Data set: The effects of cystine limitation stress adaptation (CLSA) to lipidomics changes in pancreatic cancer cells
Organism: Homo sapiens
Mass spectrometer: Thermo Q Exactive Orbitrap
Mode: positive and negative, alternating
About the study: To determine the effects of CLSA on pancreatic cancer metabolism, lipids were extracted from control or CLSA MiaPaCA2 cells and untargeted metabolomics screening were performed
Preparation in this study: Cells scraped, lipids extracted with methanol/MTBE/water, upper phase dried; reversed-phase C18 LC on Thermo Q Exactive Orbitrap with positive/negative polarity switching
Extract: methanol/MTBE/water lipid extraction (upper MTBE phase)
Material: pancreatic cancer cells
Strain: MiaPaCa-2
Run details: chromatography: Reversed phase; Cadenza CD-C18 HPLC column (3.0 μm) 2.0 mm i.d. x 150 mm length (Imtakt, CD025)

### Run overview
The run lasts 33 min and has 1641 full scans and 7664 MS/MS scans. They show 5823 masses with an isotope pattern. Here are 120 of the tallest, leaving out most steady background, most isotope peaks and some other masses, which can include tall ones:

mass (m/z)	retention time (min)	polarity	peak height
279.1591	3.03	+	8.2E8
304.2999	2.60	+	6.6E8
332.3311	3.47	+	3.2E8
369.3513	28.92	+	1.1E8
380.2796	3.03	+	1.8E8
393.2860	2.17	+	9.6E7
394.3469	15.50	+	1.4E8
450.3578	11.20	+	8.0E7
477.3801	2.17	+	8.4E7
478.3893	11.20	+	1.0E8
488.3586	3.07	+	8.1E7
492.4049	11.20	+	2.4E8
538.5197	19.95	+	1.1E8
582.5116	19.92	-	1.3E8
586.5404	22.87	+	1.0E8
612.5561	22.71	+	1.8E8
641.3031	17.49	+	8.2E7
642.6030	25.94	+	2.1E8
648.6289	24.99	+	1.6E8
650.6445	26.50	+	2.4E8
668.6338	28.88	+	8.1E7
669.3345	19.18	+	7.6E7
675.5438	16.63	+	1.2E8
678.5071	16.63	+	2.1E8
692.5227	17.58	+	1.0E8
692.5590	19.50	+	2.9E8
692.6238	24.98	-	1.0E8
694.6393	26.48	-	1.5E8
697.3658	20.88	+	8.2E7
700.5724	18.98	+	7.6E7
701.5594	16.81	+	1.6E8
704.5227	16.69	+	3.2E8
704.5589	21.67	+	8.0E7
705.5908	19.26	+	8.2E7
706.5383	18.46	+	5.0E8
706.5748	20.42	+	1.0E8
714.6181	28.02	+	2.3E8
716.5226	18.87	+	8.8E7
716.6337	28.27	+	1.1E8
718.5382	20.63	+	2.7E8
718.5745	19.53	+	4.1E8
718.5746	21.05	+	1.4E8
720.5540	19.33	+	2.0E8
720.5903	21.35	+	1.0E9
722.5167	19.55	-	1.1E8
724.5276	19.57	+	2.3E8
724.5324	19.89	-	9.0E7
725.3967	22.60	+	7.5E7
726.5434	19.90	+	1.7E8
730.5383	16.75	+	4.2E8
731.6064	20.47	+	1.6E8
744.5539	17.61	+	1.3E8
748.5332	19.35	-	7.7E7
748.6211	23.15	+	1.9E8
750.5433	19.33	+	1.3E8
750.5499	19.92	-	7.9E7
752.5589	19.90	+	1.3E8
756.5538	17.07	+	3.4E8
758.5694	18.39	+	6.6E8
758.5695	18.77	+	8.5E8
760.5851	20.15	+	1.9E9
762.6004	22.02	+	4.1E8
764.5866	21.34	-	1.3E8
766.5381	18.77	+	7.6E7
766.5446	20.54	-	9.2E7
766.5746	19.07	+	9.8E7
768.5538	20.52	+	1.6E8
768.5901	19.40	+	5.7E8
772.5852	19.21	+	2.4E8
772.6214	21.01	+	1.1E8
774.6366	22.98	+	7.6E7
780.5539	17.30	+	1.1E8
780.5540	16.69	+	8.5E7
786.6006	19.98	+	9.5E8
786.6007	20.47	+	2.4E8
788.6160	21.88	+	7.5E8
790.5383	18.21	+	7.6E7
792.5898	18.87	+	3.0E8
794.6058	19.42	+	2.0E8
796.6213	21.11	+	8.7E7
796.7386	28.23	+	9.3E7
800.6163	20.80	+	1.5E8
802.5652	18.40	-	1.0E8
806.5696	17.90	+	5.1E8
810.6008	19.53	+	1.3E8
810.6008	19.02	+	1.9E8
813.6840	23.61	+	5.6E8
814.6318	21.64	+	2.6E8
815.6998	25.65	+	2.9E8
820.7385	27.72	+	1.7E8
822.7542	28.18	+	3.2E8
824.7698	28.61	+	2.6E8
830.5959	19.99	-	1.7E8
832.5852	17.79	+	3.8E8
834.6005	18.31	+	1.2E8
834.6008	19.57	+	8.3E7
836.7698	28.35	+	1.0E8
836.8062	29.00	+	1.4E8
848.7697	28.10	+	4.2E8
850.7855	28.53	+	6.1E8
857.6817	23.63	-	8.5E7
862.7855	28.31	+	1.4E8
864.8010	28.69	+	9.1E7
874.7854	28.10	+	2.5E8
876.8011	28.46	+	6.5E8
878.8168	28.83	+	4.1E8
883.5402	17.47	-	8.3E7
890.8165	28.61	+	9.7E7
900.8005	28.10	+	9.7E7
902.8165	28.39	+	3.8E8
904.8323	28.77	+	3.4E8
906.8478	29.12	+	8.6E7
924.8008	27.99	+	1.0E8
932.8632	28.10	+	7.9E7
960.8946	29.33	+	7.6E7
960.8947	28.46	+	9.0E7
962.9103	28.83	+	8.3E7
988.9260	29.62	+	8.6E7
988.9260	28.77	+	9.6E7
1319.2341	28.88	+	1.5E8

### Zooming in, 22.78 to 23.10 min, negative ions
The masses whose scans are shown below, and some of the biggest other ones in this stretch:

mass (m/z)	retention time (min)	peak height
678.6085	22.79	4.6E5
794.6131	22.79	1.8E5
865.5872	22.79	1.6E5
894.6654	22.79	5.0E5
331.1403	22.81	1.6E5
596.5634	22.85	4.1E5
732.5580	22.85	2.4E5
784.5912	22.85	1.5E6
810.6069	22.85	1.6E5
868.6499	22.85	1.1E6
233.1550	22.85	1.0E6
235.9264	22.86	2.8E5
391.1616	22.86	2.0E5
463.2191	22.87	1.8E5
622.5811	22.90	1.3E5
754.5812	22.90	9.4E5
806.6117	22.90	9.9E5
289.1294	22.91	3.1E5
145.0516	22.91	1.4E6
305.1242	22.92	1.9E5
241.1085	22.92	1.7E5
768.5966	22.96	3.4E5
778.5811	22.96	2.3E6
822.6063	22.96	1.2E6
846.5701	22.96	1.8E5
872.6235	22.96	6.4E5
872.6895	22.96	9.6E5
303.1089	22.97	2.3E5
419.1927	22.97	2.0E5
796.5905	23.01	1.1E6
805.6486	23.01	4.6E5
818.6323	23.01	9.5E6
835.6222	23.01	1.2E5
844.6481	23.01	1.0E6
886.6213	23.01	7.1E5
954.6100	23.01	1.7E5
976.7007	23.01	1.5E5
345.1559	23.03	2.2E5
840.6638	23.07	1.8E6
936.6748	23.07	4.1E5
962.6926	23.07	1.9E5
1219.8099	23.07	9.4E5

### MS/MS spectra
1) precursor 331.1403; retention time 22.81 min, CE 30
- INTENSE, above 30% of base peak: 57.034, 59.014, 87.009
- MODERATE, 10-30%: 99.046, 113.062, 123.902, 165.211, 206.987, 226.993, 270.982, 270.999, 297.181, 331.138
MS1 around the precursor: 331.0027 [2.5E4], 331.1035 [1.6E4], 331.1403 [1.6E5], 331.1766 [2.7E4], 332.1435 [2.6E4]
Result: Best ion formula, uncertain: C15H23O8-. (p = 0.65).
Fragment ions:
  m/z 57.034 C3H5O-
  m/z 59.014 C2H3O2-
  m/z 87.009 C3H3O3-
  m/z 99.046 C5H7O2-
  m/z 113.062 C6H9O2-
  m/z 331.138 C15H23O8- (precursor)

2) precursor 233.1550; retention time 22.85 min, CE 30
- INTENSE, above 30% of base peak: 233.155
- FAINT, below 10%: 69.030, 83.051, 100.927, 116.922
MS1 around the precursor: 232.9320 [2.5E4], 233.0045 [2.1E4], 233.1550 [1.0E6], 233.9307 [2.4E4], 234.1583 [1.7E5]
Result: The ion is C15H21O2-.

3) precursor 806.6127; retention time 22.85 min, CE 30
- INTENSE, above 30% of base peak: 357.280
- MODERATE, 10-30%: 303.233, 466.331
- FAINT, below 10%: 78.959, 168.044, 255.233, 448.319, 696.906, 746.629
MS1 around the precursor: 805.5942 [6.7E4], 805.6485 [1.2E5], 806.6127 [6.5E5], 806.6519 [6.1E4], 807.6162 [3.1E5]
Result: Likely the lipid PE O-42:5 (C47H86NO7P, [M-H]-). (p = 0.71).
Fragment ions:
  m/z 255.233 C16H31O2-
  m/z 303.233 C20H31O2-
  m/z 357.280 C24H37O2-
  m/z 448.319 C23H47NO5P-
  m/z 466.331 C23H49NO6P-

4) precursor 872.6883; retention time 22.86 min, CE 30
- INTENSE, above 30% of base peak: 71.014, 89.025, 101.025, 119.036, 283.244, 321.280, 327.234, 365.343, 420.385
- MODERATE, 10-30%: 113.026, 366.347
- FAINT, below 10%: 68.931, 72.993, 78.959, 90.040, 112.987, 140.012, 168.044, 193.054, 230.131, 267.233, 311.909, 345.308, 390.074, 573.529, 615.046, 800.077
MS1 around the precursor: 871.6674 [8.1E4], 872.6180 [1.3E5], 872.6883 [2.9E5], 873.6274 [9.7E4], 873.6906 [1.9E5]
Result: By mass alone: 89.025 C3H5O3-, 72.993 C2HO3-, 71.014 C3H3O2-. Commonly read as 89.025 (lactate), though other structures fit. No confident formula. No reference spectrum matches.

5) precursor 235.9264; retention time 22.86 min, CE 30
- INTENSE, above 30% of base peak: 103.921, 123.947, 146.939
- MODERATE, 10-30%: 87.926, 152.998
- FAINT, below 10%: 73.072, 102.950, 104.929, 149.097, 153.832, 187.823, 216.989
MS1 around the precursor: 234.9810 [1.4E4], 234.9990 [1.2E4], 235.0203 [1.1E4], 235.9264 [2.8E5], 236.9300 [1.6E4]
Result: Reads as inorganic or metal-containing ion. (p = 0.80)

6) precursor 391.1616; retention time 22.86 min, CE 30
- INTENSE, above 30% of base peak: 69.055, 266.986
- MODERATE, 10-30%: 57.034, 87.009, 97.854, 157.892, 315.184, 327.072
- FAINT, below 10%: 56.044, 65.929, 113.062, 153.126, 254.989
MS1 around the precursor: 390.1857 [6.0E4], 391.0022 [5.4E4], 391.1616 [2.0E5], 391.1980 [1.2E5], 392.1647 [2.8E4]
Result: Best ion formula, uncertain: C17H27O10-. Another ion of the same compound would help confirm this.

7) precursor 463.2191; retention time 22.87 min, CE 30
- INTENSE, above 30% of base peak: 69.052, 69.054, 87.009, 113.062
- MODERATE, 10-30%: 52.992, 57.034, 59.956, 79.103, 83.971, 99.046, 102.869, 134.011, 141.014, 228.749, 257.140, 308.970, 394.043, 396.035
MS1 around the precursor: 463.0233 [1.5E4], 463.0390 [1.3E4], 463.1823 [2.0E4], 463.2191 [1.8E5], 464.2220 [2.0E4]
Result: By mass alone: 99.046 C5H7O2-, 87.009 C3H3O3-, 57.034 C3H5O-. No confident formula. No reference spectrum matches.

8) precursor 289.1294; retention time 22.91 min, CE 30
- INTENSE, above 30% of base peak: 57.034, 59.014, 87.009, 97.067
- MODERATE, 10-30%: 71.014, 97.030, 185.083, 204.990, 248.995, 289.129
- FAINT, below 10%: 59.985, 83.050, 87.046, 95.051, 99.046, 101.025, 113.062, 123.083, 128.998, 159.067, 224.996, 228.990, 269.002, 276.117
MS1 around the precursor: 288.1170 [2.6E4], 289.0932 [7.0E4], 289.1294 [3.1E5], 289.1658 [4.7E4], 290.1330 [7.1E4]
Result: Best ion formula, uncertain: C13H21O7-. (p = 0.72).
Fragment ions:
  m/z 57.034 C3H5O-
  m/z 59.014 C2H3O2-
  m/z 71.014 C3H3O2-
  m/z 83.050 C5H7O-
  m/z 87.009 C3H3O3-
  m/z 87.046 C4H7O2-
  m/z 95.051 C6H7O- (loss of C7H14O6)
  m/z 97.030 C5H5O2- (loss of C8H16O5)
  m/z 97.067 C6H9O- (loss of C7H12O6)
  m/z 99.046 C5H7O2- (loss of C8H14O5)
  m/z 101.025 C4H5O3- (loss of C9H16O4)
  m/z 113.062 C6H9O2- (loss of C7H12O5)
  m/z 123.083 C8H11O- (loss of C5H10O6)
  m/z 159.067 C7H11O4- (loss of C6H10O3)
  m/z 185.083 C9H13O4- (loss of C4H8O3)
  m/z 289.129 C13H21O7- (precursor)

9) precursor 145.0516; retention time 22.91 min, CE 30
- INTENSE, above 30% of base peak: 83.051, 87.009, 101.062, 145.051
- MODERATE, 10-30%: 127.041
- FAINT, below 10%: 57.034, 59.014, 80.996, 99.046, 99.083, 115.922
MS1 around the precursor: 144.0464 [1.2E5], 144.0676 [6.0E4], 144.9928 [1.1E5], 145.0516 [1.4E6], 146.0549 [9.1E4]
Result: Best ion formula, uncertain: C6H9O4-. (p = 0.90).
Fragment ions:
  m/z 57.034 C3H5O- (loss of C3H4O3)
  m/z 83.051 C5H7O- (loss of CH2O3)
  m/z 87.009 C3H3O3- (loss of C3H6O)
  m/z 101.062 C5H9O2- (loss of CO2)
  m/z 127.041 C6H7O3- (loss of H2O)
  m/z 145.051 C6H9O4- (precursor)

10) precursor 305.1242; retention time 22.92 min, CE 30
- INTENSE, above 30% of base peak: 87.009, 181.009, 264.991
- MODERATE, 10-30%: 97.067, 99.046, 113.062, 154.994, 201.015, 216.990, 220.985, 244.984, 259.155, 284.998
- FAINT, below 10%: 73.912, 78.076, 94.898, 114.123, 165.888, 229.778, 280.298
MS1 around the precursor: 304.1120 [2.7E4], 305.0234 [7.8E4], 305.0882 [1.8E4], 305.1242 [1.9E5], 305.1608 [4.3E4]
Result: Best ion formula, uncertain: C13H21O8-. Another ion of the same compound would help confirm this.

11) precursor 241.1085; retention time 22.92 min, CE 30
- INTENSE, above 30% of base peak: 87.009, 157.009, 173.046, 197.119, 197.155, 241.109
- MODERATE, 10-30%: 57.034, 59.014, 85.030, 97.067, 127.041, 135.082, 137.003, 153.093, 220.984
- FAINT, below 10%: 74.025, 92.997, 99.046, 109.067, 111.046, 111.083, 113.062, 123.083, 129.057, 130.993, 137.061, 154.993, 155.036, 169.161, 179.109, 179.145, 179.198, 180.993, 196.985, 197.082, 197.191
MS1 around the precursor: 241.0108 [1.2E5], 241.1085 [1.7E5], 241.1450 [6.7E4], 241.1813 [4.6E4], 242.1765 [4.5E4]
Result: Best ion formula, uncertain: C12H17O5-. Another ion of the same compound would help confirm this. (p = 0.74) The spectrum may be mixed.
Fragment ions:
  m/z 57.034 C3H5O- (loss of C9H12O4)
  m/z 59.014 C2H3O2- (loss of C10H14O3)
  m/z 85.030 C4H5O2- (loss of C8H12O3)
  m/z 87.009 C3H3O3- (loss of C9H14O2)
  m/z 97.067 C6H9O- (loss of C6H8O4)
  m/z 99.046 C5H7O2- (loss of C7H10O3)
  m/z 109.067 C7H9O- (loss of C5H8O4)
  m/z 111.046 C6H7O2- (loss of C6H10O3)
  m/z 111.083 C7H11O- (loss of C5H6O4)
  m/z 113.062 C6H9O2- (loss of C6H8O3)
  m/z 123.083 C8H11O- (loss of C4H6O4)
  m/z 127.041 C6H7O3- (loss of C6H10O2)
  m/z 129.057 C6H9O3- (loss of C6H8O2)
  m/z 135.082 C9H11O- (loss of C3H6O4)
  m/z 137.061 C8H9O2- (loss of C4H8O3)
  m/z 153.093 C9H13O2- (loss of C3H4O3)
  m/z 155.036 C7H7O4- (loss of C5H10O)
  m/z 173.046 C7H9O5- (loss of C5H8)
  m/z 179.109 C11H15O2- (loss of CH2O3)
  m/z 197.082 C10H13O4- (loss of C2H4O)
  m/z 197.119 C11H17O3- (loss of CO2)
  m/z 241.109 C12H17O5- (precursor)

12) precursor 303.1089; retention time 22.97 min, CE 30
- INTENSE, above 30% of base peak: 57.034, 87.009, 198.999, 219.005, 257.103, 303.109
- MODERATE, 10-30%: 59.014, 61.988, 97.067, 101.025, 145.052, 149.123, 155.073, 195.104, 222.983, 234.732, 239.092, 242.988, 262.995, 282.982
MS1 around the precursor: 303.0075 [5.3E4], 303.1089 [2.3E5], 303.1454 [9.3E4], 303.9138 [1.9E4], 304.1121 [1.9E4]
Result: Best ion formula, uncertain: C13H19O8-. This scan alone may not settle the call. (p = 0.73).
Fragment ions:
  m/z 57.034 C3H5O-
  m/z 59.014 C2H3O2-
  m/z 87.009 C3H3O3-
  m/z 97.067 C6H9O-
  m/z 101.025 C4H5O3-
  m/z 145.052 C6H9O4- (loss of C7H10O4)
  m/z 195.104 C11H15O3- (loss of C2H4O5)
  m/z 239.092 C12H15O5- (loss of CH2O2 + H2O)
  m/z 257.103 C12H17O6- (loss of CH2O2)
  m/z 303.109 C13H19O8- (precursor)

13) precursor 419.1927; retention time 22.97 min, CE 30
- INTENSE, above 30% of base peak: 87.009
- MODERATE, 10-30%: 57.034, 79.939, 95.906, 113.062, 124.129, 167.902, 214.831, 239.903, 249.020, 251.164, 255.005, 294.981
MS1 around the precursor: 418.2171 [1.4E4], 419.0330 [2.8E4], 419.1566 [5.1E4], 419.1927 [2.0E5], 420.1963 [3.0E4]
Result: Best ion formula, uncertain: C19H31O10-. Much of the strong signal is not assigned to this ion.

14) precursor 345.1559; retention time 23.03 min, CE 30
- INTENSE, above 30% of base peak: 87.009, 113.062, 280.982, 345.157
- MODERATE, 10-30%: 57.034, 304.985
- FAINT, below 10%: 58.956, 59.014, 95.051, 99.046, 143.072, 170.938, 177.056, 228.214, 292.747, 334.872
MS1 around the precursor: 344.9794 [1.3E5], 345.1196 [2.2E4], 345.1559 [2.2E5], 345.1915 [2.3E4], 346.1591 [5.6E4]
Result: Best ion formula, uncertain: C16H25O8-. This spectrum alone may not be enough to confirm it. (p = 0.65).
Fragment ions:
  m/z 57.034 C3H5O-
  m/z 59.014 C2H3O2-
  m/z 87.009 C3H3O3-
  m/z 95.051 C6H7O-
  m/z 113.062 C6H9O2-
  m/z 143.072 C7H11O3-
  m/z 177.056 C10H9O3-
  m/z 345.157 C16H25O8- (precursor)

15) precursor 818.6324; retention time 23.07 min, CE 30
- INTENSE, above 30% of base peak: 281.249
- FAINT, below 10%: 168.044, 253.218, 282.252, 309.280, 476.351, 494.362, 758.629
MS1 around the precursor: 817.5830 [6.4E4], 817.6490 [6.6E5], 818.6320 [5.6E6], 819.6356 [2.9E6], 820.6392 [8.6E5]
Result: Tentatively the lipid PC O-36:1 (C44H88NO7P, [M+HCOO]-). (p = 0.59).
Fragment ions:
  m/z 281.249 C18H33O2-
  m/z 309.280 C20H37O2-
  m/z 494.362 C25H53NO6P-

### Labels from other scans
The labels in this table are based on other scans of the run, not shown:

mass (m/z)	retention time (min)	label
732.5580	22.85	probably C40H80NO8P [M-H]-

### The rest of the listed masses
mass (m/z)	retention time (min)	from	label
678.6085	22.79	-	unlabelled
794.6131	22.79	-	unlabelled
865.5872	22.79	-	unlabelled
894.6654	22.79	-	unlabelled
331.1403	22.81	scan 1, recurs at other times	tentatively C15H23O8- (perhaps background, or a peak's tail)
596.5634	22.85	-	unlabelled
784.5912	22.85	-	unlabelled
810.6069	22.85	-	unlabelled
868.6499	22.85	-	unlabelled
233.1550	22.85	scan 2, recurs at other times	probably C15H21O2- (perhaps background, or a peak's tail)
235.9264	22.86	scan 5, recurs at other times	probably an inorganic or metal-containing ion (perhaps background, or a peak's tail)
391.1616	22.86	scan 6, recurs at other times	tentatively C17H27O10- (perhaps background, or a peak's tail)
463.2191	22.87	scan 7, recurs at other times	unlabelled (perhaps background, or a peak's tail)
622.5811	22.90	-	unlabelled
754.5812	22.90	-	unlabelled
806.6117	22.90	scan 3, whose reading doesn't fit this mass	unlabelled
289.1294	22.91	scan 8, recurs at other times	tentatively C13H21O7- (perhaps background, or a peak's tail)
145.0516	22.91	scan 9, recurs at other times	tentatively C6H9O4- (perhaps background, or a peak's tail)
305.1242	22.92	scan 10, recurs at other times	tentatively C13H21O8- (perhaps background, or a peak's tail)
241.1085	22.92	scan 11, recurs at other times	tentatively C12H17O5- (the spectrum may be mixed) (perhaps background, or a peak's tail)
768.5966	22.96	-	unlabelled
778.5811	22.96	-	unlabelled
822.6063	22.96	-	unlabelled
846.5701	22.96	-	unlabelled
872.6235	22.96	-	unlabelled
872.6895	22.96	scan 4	unlabelled
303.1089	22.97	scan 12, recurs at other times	tentatively C13H19O8- (perhaps background, or a peak's tail)
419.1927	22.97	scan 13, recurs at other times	tentatively C19H31O10- (the spectrum may be mixed) (perhaps background, or a peak's tail)
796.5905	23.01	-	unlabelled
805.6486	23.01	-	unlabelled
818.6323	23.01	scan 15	tentatively PC O-36:1, C44H88NO7P [M+HCOO]-
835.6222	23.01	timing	probably [M+NO3]- of the molecule that gives 818.6323 (tentatively PC O-36:1)
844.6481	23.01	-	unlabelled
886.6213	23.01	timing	probably [M+HCOO+HCOONa]- of the molecule that gives 818.6323 (tentatively PC O-36:1)
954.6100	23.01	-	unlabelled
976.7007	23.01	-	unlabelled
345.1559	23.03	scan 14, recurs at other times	tentatively C16H25O8- (perhaps background, or a peak's tail)
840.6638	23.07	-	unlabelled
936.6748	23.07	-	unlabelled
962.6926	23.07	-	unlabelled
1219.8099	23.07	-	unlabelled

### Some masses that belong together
- At 23.01 min, 3 masses probably come from one molecule, tentatively PC O-36:1 (C44H88NO7P): 818.6323 [M+HCOO]-, 835.6222 [M+NO3]- and 886.6213 [M+HCOO+HCOONa]-.